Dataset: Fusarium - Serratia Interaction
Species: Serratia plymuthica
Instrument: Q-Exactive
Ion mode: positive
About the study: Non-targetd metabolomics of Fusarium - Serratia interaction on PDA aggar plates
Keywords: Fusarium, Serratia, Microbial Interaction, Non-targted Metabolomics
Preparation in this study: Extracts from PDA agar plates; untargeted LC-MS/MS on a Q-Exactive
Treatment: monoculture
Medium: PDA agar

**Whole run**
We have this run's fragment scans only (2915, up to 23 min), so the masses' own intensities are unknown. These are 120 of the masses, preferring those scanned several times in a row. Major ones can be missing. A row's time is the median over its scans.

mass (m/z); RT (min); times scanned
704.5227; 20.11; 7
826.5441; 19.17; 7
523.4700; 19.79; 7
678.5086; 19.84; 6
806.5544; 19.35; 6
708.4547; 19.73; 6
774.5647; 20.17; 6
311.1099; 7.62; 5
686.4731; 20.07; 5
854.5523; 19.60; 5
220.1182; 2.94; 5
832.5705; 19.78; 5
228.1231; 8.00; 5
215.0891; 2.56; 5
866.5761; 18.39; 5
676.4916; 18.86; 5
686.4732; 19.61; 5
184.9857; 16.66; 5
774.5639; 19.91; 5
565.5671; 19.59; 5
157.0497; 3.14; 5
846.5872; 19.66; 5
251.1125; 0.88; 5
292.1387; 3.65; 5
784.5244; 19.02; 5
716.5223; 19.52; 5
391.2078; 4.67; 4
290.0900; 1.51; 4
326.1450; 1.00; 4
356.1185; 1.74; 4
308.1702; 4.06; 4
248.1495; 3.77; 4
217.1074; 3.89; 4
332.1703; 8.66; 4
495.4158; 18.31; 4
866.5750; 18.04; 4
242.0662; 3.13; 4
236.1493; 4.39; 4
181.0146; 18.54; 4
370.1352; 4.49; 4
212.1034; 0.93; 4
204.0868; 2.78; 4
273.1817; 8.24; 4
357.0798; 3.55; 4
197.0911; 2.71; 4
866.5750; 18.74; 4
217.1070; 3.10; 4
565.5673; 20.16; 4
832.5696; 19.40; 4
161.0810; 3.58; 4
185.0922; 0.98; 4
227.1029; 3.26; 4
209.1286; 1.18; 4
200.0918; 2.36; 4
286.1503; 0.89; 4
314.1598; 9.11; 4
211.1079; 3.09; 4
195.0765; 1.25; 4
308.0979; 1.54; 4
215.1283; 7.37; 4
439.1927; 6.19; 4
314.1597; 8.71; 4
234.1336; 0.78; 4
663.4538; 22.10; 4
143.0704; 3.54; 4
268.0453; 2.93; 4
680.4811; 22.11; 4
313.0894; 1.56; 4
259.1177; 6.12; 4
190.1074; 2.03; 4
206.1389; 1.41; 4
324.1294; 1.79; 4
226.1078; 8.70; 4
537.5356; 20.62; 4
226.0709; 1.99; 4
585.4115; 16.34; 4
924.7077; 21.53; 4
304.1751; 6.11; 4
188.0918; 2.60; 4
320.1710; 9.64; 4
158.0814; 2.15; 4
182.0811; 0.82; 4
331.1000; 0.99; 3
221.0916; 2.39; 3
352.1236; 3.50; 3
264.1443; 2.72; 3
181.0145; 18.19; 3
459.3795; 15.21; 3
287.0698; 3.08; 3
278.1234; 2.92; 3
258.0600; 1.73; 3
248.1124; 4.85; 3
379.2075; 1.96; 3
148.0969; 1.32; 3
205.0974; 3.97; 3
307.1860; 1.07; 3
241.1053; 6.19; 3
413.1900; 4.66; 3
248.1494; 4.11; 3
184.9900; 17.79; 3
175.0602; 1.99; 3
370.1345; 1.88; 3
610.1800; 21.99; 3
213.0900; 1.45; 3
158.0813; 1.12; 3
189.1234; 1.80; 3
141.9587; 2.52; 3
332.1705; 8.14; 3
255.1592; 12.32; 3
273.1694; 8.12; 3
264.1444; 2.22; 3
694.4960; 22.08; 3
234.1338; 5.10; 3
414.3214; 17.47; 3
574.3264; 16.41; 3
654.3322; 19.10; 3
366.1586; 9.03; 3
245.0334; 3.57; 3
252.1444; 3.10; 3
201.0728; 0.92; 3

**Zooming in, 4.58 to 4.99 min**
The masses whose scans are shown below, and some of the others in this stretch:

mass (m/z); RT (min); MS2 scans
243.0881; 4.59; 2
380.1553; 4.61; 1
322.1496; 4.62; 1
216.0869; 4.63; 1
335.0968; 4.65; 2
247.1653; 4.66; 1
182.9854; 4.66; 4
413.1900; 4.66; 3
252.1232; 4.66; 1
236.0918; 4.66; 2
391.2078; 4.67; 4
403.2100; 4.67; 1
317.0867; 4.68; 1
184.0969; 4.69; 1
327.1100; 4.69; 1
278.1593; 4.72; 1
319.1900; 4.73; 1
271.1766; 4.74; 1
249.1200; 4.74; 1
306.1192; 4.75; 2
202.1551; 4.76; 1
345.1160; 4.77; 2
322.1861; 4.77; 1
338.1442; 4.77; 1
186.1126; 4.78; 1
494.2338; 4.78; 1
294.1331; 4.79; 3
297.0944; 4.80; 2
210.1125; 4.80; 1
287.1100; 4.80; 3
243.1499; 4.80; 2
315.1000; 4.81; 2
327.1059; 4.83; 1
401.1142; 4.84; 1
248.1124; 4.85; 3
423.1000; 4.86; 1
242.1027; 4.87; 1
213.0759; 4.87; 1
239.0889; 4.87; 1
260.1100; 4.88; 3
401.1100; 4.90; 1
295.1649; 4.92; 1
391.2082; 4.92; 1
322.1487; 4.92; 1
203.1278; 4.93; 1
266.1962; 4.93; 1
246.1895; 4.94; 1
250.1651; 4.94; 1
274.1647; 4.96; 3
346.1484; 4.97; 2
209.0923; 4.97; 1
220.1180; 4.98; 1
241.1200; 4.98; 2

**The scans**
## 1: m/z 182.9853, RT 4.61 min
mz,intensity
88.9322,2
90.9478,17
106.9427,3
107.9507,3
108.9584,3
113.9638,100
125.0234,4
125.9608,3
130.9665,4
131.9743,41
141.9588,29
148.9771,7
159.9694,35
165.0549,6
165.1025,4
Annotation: Likely inorganic or metal-containing ion. (p = 0.80)

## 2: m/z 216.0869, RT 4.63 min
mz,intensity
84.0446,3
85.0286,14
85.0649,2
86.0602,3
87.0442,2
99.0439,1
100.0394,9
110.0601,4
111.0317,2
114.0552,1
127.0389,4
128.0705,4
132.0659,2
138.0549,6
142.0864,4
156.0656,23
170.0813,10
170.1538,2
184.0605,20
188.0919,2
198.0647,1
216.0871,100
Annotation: Composition C9H14NO5+; not identified further. (p = 0.99).
Annotated peaks:
m/z 84.0446 C4H6NO+
m/z 85.0286 C4H5O2+
m/z 85.0649 C5H9O+
m/z 86.0602 C4H8NO+
m/z 87.0442 C4H7O2+
m/z 99.0439 C5H7O2+
m/z 100.0394 C4H6NO2+
m/z 110.0601 C6H8NO+
m/z 114.0552 C5H8NO2+
m/z 127.0389 C6H7O3+ loss of C3H7NO2
m/z 128.0705 C6H10NO2+ loss of C3H4O3
m/z 132.0659 C5H10NO3+ loss of C4H4O2
m/z 138.0549 C7H8NO2+ loss of C2H6O3
m/z 142.0864 C7H12NO2+ loss of C2H2O3
m/z 156.0656 C7H10NO3+ loss of C2H4O2
m/z 170.0813 C8H12NO3+ loss of CH2O2
m/z 184.0605 C8H10NO4+ loss of CH4O
m/z 188.0919 C8H14NO4+ loss of CO
m/z 216.0871 C9H14NO5+ precursor

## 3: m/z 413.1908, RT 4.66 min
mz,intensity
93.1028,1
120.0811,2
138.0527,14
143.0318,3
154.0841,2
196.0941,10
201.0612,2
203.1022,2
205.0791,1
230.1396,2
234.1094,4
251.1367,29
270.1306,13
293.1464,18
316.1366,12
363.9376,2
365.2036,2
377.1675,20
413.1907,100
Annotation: Best ion formula, uncertain: C17H30N2NaO8+. (p = 0.56).
Annotated peaks:
m/z 120.0811 C8H10N+
m/z 138.0527 C5H9NNaO2+
m/z 143.0318 C4H8NaO4+
m/z 154.0841 C6H13NNaO2+
m/z 196.0941 C8H15NNaO3+
m/z 201.0612 C5H13O8+
m/z 203.1022 C8H15N2O4+
m/z 205.0791 C5H14N2NaO5+
m/z 230.1396 C11H20NO4+
m/z 234.1094 C11H17NNaO3+
m/z 251.1367 C11H20N2NaO3+
m/z 270.1306 C11H21NNaO5+
m/z 293.1464 C13H22N2NaO4+
m/z 316.1366 C12H23NNaO7+ loss of C5H7NO
m/z 413.1907 C17H30N2NaO8+ precursor

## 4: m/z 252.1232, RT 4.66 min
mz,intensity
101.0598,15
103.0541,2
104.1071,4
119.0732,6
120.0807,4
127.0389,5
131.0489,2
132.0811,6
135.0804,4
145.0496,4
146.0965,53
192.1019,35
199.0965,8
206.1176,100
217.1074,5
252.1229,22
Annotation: Likely formula C13H17NO4 ([M+H]+, ion C13H18NO4+). (p = 0.98). Likely class: Carboxylic acids and derivatives.
Chance of each structure for C13H17NO4 [M+H]+:
COC(=O)C(C)NC(Cc1ccccc1)C(=O)O (in silico): 0.10
1-methyl hydrogen 3-phenyl-2(s),2'(s)-iminodipropionate, COC(=O)C(Cc1ccccc1)NC(C)C(=O)O: 0.08
CC(CC(=O)O)NC(Cc1ccccc1)C(=O)O (in silico): 0.04
something else: 0.78
Annotated peaks:
m/z 101.0598 C5H9O2+
m/z 127.0389 C6H7O3+
m/z 132.0811 C9H10N+
m/z 135.0804 C9H11O+
m/z 145.0496 C6H9O4+
m/z 146.0965 C10H12N+
m/z 192.1019 C11H14NO2+ loss of C2H4O2
m/z 199.0965 C10H15O4+ loss of C3H3N
m/z 206.1176 C12H16NO2+ loss of CH2O2
m/z 252.1229 C13H18NO4+ precursor

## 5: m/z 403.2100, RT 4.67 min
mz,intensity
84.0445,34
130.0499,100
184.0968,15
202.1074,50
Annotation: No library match. No confident formula. By mass alone: 130.0499 C5H8NO3+, 84.0445 C4H6NO+.

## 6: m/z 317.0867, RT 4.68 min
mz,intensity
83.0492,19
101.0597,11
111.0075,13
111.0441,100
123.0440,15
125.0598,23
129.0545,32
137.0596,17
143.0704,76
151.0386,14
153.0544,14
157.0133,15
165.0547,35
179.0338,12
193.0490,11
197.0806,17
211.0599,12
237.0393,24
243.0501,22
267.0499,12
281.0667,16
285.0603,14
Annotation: Composition C13H17O9+; not identified further. (p = 0.92).
Annotated peaks:
m/z 83.0492 C5H7O+
m/z 101.0597 C5H9O2+
m/z 111.0075 C5H3O3+
m/z 111.0441 C6H7O2+
m/z 123.0440 C7H7O2+
m/z 125.0598 C7H9O2+
m/z 129.0545 C6H9O3+
m/z 137.0596 C8H9O2+
m/z 143.0704 C7H11O3+
m/z 151.0386 C8H7O3+
m/z 153.0544 C8H9O3+
m/z 157.0133 C6H5O5+
m/z 165.0547 C9H9O3+
m/z 179.0338 C9H7O4+
m/z 193.0490 C10H9O4+
m/z 197.0806 C10H13O4+
m/z 211.0599 C10H11O5+
m/z 237.0393 C11H9O6+
m/z 243.0501 C10H11O7+ loss of C3H6O2
m/z 267.0499 C12H11O7+
m/z 281.0667 C13H13O7+ loss of 2 H2O
m/z 285.0603 C12H13O8+ loss of CH4O

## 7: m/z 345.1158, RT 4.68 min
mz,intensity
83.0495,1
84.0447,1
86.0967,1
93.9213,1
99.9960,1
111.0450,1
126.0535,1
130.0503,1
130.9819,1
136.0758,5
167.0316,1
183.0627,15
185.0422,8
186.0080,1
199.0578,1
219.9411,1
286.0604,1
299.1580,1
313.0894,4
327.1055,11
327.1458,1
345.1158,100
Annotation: Likely formula C13H22O9 ([M+Na]+, ion C13H22NaO9+). (p = 0.90).
Annotated peaks:
m/z 83.0495 C5H7O+
m/z 111.0450 C6H7O2+
m/z 167.0316 C6H8NaO4+
m/z 183.0627 C7H12NaO4+
m/z 185.0422 C6H10NaO5+
m/z 199.0578 C7H12NaO5+
m/z 313.0894 C12H18NaO8+ loss of CH4O
m/z 327.1055 C13H20NaO8+ loss of H2O
m/z 345.1158 C13H22NaO9+ precursor

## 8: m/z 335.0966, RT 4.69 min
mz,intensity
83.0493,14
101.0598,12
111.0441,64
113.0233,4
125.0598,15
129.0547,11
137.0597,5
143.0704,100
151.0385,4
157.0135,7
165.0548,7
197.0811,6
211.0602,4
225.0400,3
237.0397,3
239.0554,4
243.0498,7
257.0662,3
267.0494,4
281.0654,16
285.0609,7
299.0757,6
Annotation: Best ion formula, uncertain: C13H19O10+. (p = 0.79).
Annotated peaks:
m/z 83.0493 C5H7O+
m/z 101.0598 C5H9O2+
m/z 111.0441 C6H7O2+
m/z 125.0598 C7H9O2+
m/z 129.0547 C6H9O3+
m/z 137.0597 C8H9O2+
m/z 143.0704 C7H11O3+
m/z 157.0135 C6H5O5+
m/z 165.0548 C9H9O3+
m/z 197.0811 C10H13O4+
m/z 239.0554 C11H11O6+
m/z 243.0498 C10H11O7+ loss of C3H8O3
m/z 281.0654 C13H13O7+ loss of 3 H2O
m/z 285.0609 C12H13O8+
m/z 299.0757 C13H15O8+ loss of 2 H2O

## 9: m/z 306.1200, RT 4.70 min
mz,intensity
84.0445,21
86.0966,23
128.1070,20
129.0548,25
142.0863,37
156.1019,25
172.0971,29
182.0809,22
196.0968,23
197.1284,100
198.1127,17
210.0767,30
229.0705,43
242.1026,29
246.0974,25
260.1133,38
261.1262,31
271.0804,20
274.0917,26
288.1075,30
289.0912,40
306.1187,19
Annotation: Likely formula C12H19NO8 ([M+H]+, ion C12H20NO8+). A better scan would help confirm this. (p = 0.82).
Annotated peaks:
m/z 84.0445 C4H6NO+
m/z 86.0966 C5H12N+
m/z 128.1070 C7H14NO+
m/z 129.0548 C6H9O3+
m/z 142.0863 C7H12NO2+
m/z 156.1019 C8H14NO2+
m/z 172.0971 C8H14NO3+
m/z 182.0809 C9H12NO3+
m/z 196.0968 C10H14NO3+
m/z 198.1127 C10H16NO3+
m/z 210.0767 C10H12NO4+
m/z 229.0705 C10H13O6+ loss of C2H7NO2
m/z 242.1026 C11H16NO5+ loss of CH2O2 + H2O
m/z 246.0974 C10H16NO6+ loss of C2H4O2
m/z 260.1133 C11H18NO6+ loss of CH2O2
m/z 271.0804 C12H15O7+ loss of H2O + NH3
m/z 274.0917 C11H16NO7+ loss of CH4O
m/z 288.1075 C12H18NO7+ loss of H2O
m/z 289.0912 C12H17O8+ loss of NH3
m/z 306.1187 C12H20NO8+ precursor

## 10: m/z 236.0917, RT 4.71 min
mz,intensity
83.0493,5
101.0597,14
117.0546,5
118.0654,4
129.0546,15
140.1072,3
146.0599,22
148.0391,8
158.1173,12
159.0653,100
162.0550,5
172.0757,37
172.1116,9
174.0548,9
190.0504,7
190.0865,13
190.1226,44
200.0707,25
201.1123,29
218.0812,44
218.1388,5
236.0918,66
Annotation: Likely formula C12H13NO4 ([M+H]+, ion C12H14NO4+). (p = 0.72).
Annotated peaks:
m/z 83.0493 C5H7O+
m/z 101.0597 C5H9O2+
m/z 117.0546 C5H9O3+
m/z 129.0546 C6H9O3+
m/z 146.0599 C9H8NO+ loss of C3H6O3
m/z 148.0391 C8H6NO2+ loss of C4H8O2
m/z 159.0653 C7H11O4+ loss of C5H3N
m/z 162.0550 C9H8NO2+ loss of C3H6O2
m/z 172.0757 C11H10NO+ loss of CH2O2 + H2O
m/z 174.0548 C10H8NO2+ loss of C2H6O2
m/z 190.0504 C10H8NO3+ loss of C2H6O
m/z 190.0865 C11H12NO2+ loss of CH2O2
m/z 200.0707 C12H10NO2+ loss of 2 H2O
m/z 218.0812 C12H12NO3+ loss of H2O
m/z 236.0918 C12H14NO4+ precursor

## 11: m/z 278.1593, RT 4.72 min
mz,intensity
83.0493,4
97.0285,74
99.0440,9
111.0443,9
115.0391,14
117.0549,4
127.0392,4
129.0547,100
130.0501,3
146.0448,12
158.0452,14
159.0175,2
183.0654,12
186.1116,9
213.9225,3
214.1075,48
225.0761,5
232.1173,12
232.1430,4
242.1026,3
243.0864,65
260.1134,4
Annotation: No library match. No confident formula. Precursor loses C2H6O to 232.1173. By mass alone: 129.0547 C6H9O3+, 115.0391 C5H7O3+.

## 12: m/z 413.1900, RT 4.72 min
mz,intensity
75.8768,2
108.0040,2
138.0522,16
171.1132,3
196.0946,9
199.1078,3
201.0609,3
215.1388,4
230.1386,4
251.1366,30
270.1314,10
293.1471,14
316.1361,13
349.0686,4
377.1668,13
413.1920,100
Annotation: Best ion formula, uncertain: C17H30N2NaO8+. (p = 0.56).
Annotated peaks:
m/z 138.0522 C5H9NNaO2+
m/z 171.1132 C8H15N2O2+
m/z 196.0946 C8H15NNaO3+
m/z 199.1078 C9H15N2O3+
m/z 201.0609 C5H13O8+
m/z 215.1388 C10H19N2O3+
m/z 230.1386 C11H20NO4+
m/z 251.1366 C11H20N2NaO3+
m/z 270.1314 C11H21NNaO5+
m/z 293.1471 C13H22N2NaO4+
m/z 316.1361 C12H23NNaO7+ loss of C5H7NO
m/z 413.1920 C17H30N2NaO8+ precursor

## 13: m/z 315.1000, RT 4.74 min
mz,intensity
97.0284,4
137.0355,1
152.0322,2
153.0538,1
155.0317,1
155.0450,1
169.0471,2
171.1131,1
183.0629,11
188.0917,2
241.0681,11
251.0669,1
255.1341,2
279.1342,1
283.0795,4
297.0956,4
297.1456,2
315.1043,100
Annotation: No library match. No confident formula. By mass alone: 171.1131 C8H15N2O2+, 155.0450 C6H7N2O3+.

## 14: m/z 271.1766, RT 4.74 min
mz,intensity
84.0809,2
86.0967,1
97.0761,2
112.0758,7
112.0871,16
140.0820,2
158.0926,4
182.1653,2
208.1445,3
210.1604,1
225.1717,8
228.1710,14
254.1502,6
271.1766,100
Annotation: Likely formula C12H22N4O3 ([M+H]+, ion C12H23N4O3+). (p = 0.86). Likely class: Carboxylic acids and derivatives.
Annotated peaks:
m/z 84.0809 C5H10N+
m/z 86.0967 C5H12N+
m/z 97.0761 C5H9N2+
m/z 112.0758 C6H10NO+
m/z 112.0871 C5H10N3+
m/z 140.0820 C6H10N3O+
m/z 158.0926 C6H12N3O2+
m/z 182.1653 C10H20N3+ loss of C2H3NO3
m/z 208.1445 C11H18N3O+ loss of CH5NO2
m/z 210.1604 C11H20N3O+ loss of CH3NO2
m/z 225.1717 C11H21N4O+ loss of CH2O2
m/z 228.1710 C11H22N3O2+ loss of HNCO
m/z 254.1502 C12H20N3O3+ loss of NH3
m/z 271.1766 C12H23N4O3+ precursor

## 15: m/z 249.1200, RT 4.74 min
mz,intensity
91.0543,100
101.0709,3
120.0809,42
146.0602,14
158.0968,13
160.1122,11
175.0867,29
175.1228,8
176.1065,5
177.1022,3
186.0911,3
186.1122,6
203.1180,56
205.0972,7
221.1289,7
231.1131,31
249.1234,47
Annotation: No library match. No confident formula. By mass alone: 120.0809 C8H10N+, 91.0543 C7H7+.

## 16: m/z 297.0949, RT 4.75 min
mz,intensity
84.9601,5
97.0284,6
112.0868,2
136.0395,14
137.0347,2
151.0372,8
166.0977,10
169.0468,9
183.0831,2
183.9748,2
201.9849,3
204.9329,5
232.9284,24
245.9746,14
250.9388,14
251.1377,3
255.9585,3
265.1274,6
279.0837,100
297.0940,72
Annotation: Likely formula C12H18O7 ([M+Na]+, ion C12H18NaO7+). (p = 0.74).
Annotated peaks:
m/z 97.0284 C5H5O2+
m/z 151.0372 C6H8NaO3+
m/z 169.0468 C6H10NaO4+
m/z 279.0837 C12H16NaO6+ loss of H2O
m/z 297.0940 C12H18NaO7+ precursor

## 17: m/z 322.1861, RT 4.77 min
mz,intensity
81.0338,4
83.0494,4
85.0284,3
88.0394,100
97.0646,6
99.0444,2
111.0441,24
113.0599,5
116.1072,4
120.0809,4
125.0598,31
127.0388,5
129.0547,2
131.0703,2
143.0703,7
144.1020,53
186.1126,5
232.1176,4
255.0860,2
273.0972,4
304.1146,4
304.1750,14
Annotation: Level 4: C14H28NO7+.
Annotated peaks:
m/z 81.0338 C5H5O+
m/z 88.0394 C3H6NO2+
m/z 97.0646 C6H9O+
m/z 111.0441 C6H7O2+
m/z 113.0599 C6H9O2+
m/z 116.1072 C6H14NO+
m/z 125.0598 C7H9O2+
m/z 127.0388 C6H7O3+
m/z 143.0703 C7H11O3+
m/z 144.1020 C7H14NO2+
m/z 186.1126 C9H16NO3+
m/z 232.1176 C10H18NO5+ loss of C4H10O2
m/z 304.1750 C14H26NO6+ loss of H2O

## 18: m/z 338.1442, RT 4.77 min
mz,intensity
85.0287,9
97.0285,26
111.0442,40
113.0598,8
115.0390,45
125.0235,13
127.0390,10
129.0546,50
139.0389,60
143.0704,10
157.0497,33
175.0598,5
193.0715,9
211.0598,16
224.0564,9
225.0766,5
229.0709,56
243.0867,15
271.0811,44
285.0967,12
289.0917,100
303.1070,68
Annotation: Likely formula C13H20O9 ([M+NH4]+, ion C13H24NO9+). (p = 0.99).
Annotated peaks:
m/z 85.0287 C4H5O2+
m/z 97.0285 C5H5O2+
m/z 111.0442 C6H7O2+
m/z 113.0598 C6H9O2+
m/z 115.0390 C5H7O3+
m/z 125.0235 C6H5O3+
m/z 127.0390 C6H7O3+
m/z 129.0546 C6H9O3+
m/z 139.0389 C7H7O3+
m/z 143.0704 C7H11O3+
m/z 157.0497 C7H9O4+
m/z 175.0598 C7H11O5+
m/z 193.0715 C7H13O6+
m/z 211.0598 C10H11O5+
m/z 224.0564 C10H10NO5+
m/z 225.0766 C11H13O5+
m/z 229.0709 C10H13O6+
m/z 243.0867 C11H15O6+
m/z 271.0811 C12H15O7+
m/z 285.0967 C13H17O7+ loss of 2 H2O + NH3
m/z 289.0917 C12H17O8+
m/z 303.1070 C13H19O8+ loss of H2O + NH3

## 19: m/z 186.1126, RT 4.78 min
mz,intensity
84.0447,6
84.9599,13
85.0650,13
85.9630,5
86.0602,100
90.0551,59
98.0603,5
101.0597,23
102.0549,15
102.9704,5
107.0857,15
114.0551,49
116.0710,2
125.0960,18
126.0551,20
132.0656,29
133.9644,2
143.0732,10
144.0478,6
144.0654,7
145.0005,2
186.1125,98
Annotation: Composition C9H16NO3+; not identified further. (p = 1.00).
Annotated peaks:
m/z 84.0447 C4H6NO+
m/z 85.0650 C5H9O+
m/z 86.0602 C4H8NO+
m/z 90.0551 C3H8NO2+ loss of C6H8O
m/z 98.0603 C5H8NO+ loss of C4H8O2
m/z 101.0597 C5H9O2+ loss of C4H7NO
m/z 102.0549 C4H8NO2+ loss of C5H8O
m/z 107.0857 C8H11+ loss of CH5NO3
m/z 114.0551 C5H8NO2+ loss of C4H8O
m/z 125.0960 C8H13O+ loss of CH3NO2
m/z 126.0551 C6H8NO2+ loss of C3H8O
m/z 132.0656 C5H10NO3+ loss of C4H6
m/z 144.0654 C6H10NO3+ loss of C3H6
m/z 186.1125 C9H16NO3+ precursor

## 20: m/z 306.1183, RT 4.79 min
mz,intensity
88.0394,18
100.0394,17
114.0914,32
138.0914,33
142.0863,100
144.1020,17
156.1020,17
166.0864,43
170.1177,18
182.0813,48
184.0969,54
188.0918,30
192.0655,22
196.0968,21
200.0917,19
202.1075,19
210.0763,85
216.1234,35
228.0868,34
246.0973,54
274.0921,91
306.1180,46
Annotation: Composition C12H20NO8+; not identified further. (p = 1.00). Likely class: Carboxylic acids and derivatives.
Annotated peaks:
m/z 88.0394 C3H6NO2+
m/z 100.0394 C4H6NO2+
m/z 114.0914 C6H12NO+
m/z 138.0914 C8H12NO+
m/z 142.0863 C7H12NO2+
m/z 144.1020 C7H14NO2+
m/z 156.1020 C8H14NO2+
m/z 166.0864 C9H12NO2+
m/z 170.1177 C9H16NO2+
m/z 182.0813 C9H12NO3+
m/z 184.0969 C9H14NO3+
m/z 188.0918 C8H14NO4+
m/z 192.0655 C10H10NO3+
m/z 196.0968 C10H14NO3+
m/z 200.0917 C9H14NO4+
m/z 202.1075 C9H16NO4+
m/z 210.0763 C10H12NO4+
m/z 216.1234 C10H18NO4+ loss of C2H2O4
m/z 228.0868 C10H14NO5+ loss of C2H6O3
m/z 246.0973 C10H16NO6+ loss of C2H4O2
m/z 274.0921 C11H16NO7+ loss of CH4O
m/z 306.1180 C12H20NO8+ precursor

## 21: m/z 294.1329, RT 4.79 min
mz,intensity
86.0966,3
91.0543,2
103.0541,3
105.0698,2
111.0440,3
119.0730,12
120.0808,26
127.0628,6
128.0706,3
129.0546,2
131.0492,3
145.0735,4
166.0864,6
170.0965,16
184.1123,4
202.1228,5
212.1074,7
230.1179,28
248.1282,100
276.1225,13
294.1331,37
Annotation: Likely formula C15H19NO5 ([M+H]+, ion C15H20NO5+). (p = 0.96). Likely class: Carboxylic acids and derivatives.
Annotated peaks:
m/z 119.0730 C8H9N+•
m/z 120.0808 C8H10N+
m/z 166.0864 C9H12NO2+
m/z 170.0965 C12H12N+
m/z 184.1123 C13H14N+
m/z 202.1228 C13H16NO+ loss of C2H4O4
m/z 212.1074 C14H14NO+
m/z 230.1179 C14H16NO2+ loss of CH2O2 + H2O
m/z 248.1282 C14H18NO3+ loss of CH2O2
m/z 276.1225 C15H18NO4+ loss of H2O
m/z 294.1331 C15H20NO5+ precursor

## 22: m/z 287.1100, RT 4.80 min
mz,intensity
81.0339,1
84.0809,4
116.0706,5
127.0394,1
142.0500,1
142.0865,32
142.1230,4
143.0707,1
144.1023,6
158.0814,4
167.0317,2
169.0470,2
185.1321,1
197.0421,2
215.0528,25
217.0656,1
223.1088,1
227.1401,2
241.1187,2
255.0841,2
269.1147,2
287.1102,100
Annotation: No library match. No confident formula. By mass alone: 158.0814 C7H12NO3+, 144.1023 C7H14NO2+, 142.0865 C7H12NO2+, 116.0706 C5H10NO2+, 84.0809 C5H10N+.

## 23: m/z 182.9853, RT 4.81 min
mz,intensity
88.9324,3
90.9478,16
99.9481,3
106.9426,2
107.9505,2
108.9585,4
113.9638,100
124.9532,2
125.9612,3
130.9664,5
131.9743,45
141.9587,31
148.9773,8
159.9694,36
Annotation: Likely inorganic or metal-containing ion. (p = 0.80)

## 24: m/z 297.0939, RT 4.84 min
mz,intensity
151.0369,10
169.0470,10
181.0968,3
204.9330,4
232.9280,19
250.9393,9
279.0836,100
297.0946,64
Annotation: Likely formula C12H18O7 ([M+Na]+, ion C12H18NaO7+). (p = 0.78).
Annotated peaks:
m/z 151.0369 C6H8NaO3+
m/z 169.0470 C6H10NaO4+
m/z 279.0836 C12H16NaO6+ loss of H2O
m/z 297.0946 C12H18NaO7+ precursor

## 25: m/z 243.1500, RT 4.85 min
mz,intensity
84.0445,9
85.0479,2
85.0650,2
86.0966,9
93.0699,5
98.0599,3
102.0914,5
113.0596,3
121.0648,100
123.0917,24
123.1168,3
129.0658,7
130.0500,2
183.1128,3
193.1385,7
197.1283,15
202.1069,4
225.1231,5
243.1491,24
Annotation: Composition C15H19N2O+; not identified further. (p = 0.99).
Annotated peaks:
m/z 84.0445 C4H6NO+
m/z 86.0966 C5H12N+
m/z 93.0699 C7H9+
m/z 102.0914 C5H12NO+
m/z 121.0648 C8H9O+
m/z 123.0917 C7H11N2+
m/z 243.1491 C15H19N2O+ precursor

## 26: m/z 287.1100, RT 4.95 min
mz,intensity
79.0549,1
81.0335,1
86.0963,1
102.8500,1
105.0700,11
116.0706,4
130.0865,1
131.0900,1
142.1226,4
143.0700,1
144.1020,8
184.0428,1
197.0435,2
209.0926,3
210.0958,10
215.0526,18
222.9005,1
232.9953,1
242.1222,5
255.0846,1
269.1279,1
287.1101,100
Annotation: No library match. No confident formula. By mass alone: 130.0865 C6H12NO2+, 116.0706 C5H10NO2+, 105.0700 C8H9+, 86.0963 C5H12N+.

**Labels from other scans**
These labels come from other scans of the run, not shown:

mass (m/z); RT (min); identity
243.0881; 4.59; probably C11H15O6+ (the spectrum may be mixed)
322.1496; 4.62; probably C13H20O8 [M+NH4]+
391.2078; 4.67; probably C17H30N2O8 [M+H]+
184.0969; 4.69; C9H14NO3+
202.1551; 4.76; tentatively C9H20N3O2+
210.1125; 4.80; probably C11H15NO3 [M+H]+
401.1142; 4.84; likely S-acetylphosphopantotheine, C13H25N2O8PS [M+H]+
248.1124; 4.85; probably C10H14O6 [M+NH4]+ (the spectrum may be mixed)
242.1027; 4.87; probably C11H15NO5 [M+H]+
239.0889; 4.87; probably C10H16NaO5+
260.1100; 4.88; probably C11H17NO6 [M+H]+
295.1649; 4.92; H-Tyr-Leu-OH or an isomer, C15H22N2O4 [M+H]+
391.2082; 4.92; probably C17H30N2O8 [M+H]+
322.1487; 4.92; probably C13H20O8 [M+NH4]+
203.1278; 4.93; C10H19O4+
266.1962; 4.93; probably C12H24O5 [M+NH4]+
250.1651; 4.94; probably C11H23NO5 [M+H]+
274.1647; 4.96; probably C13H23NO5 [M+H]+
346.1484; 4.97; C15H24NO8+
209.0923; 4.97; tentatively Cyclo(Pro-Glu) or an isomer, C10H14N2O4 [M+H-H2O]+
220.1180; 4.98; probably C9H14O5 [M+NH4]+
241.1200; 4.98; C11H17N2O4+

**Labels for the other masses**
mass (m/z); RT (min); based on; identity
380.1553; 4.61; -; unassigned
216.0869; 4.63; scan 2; C9H14NO5+
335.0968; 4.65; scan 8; tentatively C13H19O10+
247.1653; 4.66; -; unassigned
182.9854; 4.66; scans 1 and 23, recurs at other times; probably an inorganic or metal-containing ion (perhaps background, or a peak's tail)
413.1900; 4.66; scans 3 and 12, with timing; probably [M+Na]+ of the molecule that gives 391.2078 (C17H30N2O8)
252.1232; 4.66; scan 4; probably C13H17NO4 [M+H]+
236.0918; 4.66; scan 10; probably C12H13NO4 [M+H]+
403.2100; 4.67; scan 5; unassigned
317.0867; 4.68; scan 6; C13H17O9+
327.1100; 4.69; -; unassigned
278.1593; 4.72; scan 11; unassigned
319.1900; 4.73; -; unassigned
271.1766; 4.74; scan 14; probably C12H22N4O3 [M+H]+
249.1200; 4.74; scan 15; unassigned
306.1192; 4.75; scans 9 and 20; probably C12H19NO8 [M+H]+
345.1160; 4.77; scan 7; probably C13H22O9 [M+Na]+
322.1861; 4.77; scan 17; C14H28NO7+
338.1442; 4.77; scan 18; probably C13H20O9 [M+NH4]+
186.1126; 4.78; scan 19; C9H16NO3+
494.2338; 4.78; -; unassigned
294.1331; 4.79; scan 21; probably C15H19NO5 [M+H]+
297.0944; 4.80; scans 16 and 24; probably C12H18O7 [M+Na]+
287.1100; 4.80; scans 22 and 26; unassigned
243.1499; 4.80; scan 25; C15H19N2O+
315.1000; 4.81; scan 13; unassigned
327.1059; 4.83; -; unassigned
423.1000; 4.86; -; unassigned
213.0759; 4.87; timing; probably [M+H-H2O]+ of the molecule that gives 248.1124 (C10H14O6)
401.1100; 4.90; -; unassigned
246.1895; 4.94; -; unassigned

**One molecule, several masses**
- At 4.67 min, 2 masses probably come from one molecule, C17H30N2O8: 391.2078 [M+H]+ and 413.1900 [M+Na]+.
- At 4.85 min, 2 masses probably come from one molecule, C10H14O6: 248.1124 [M+NH4]+ and 213.0759 [M+H-H2O]+.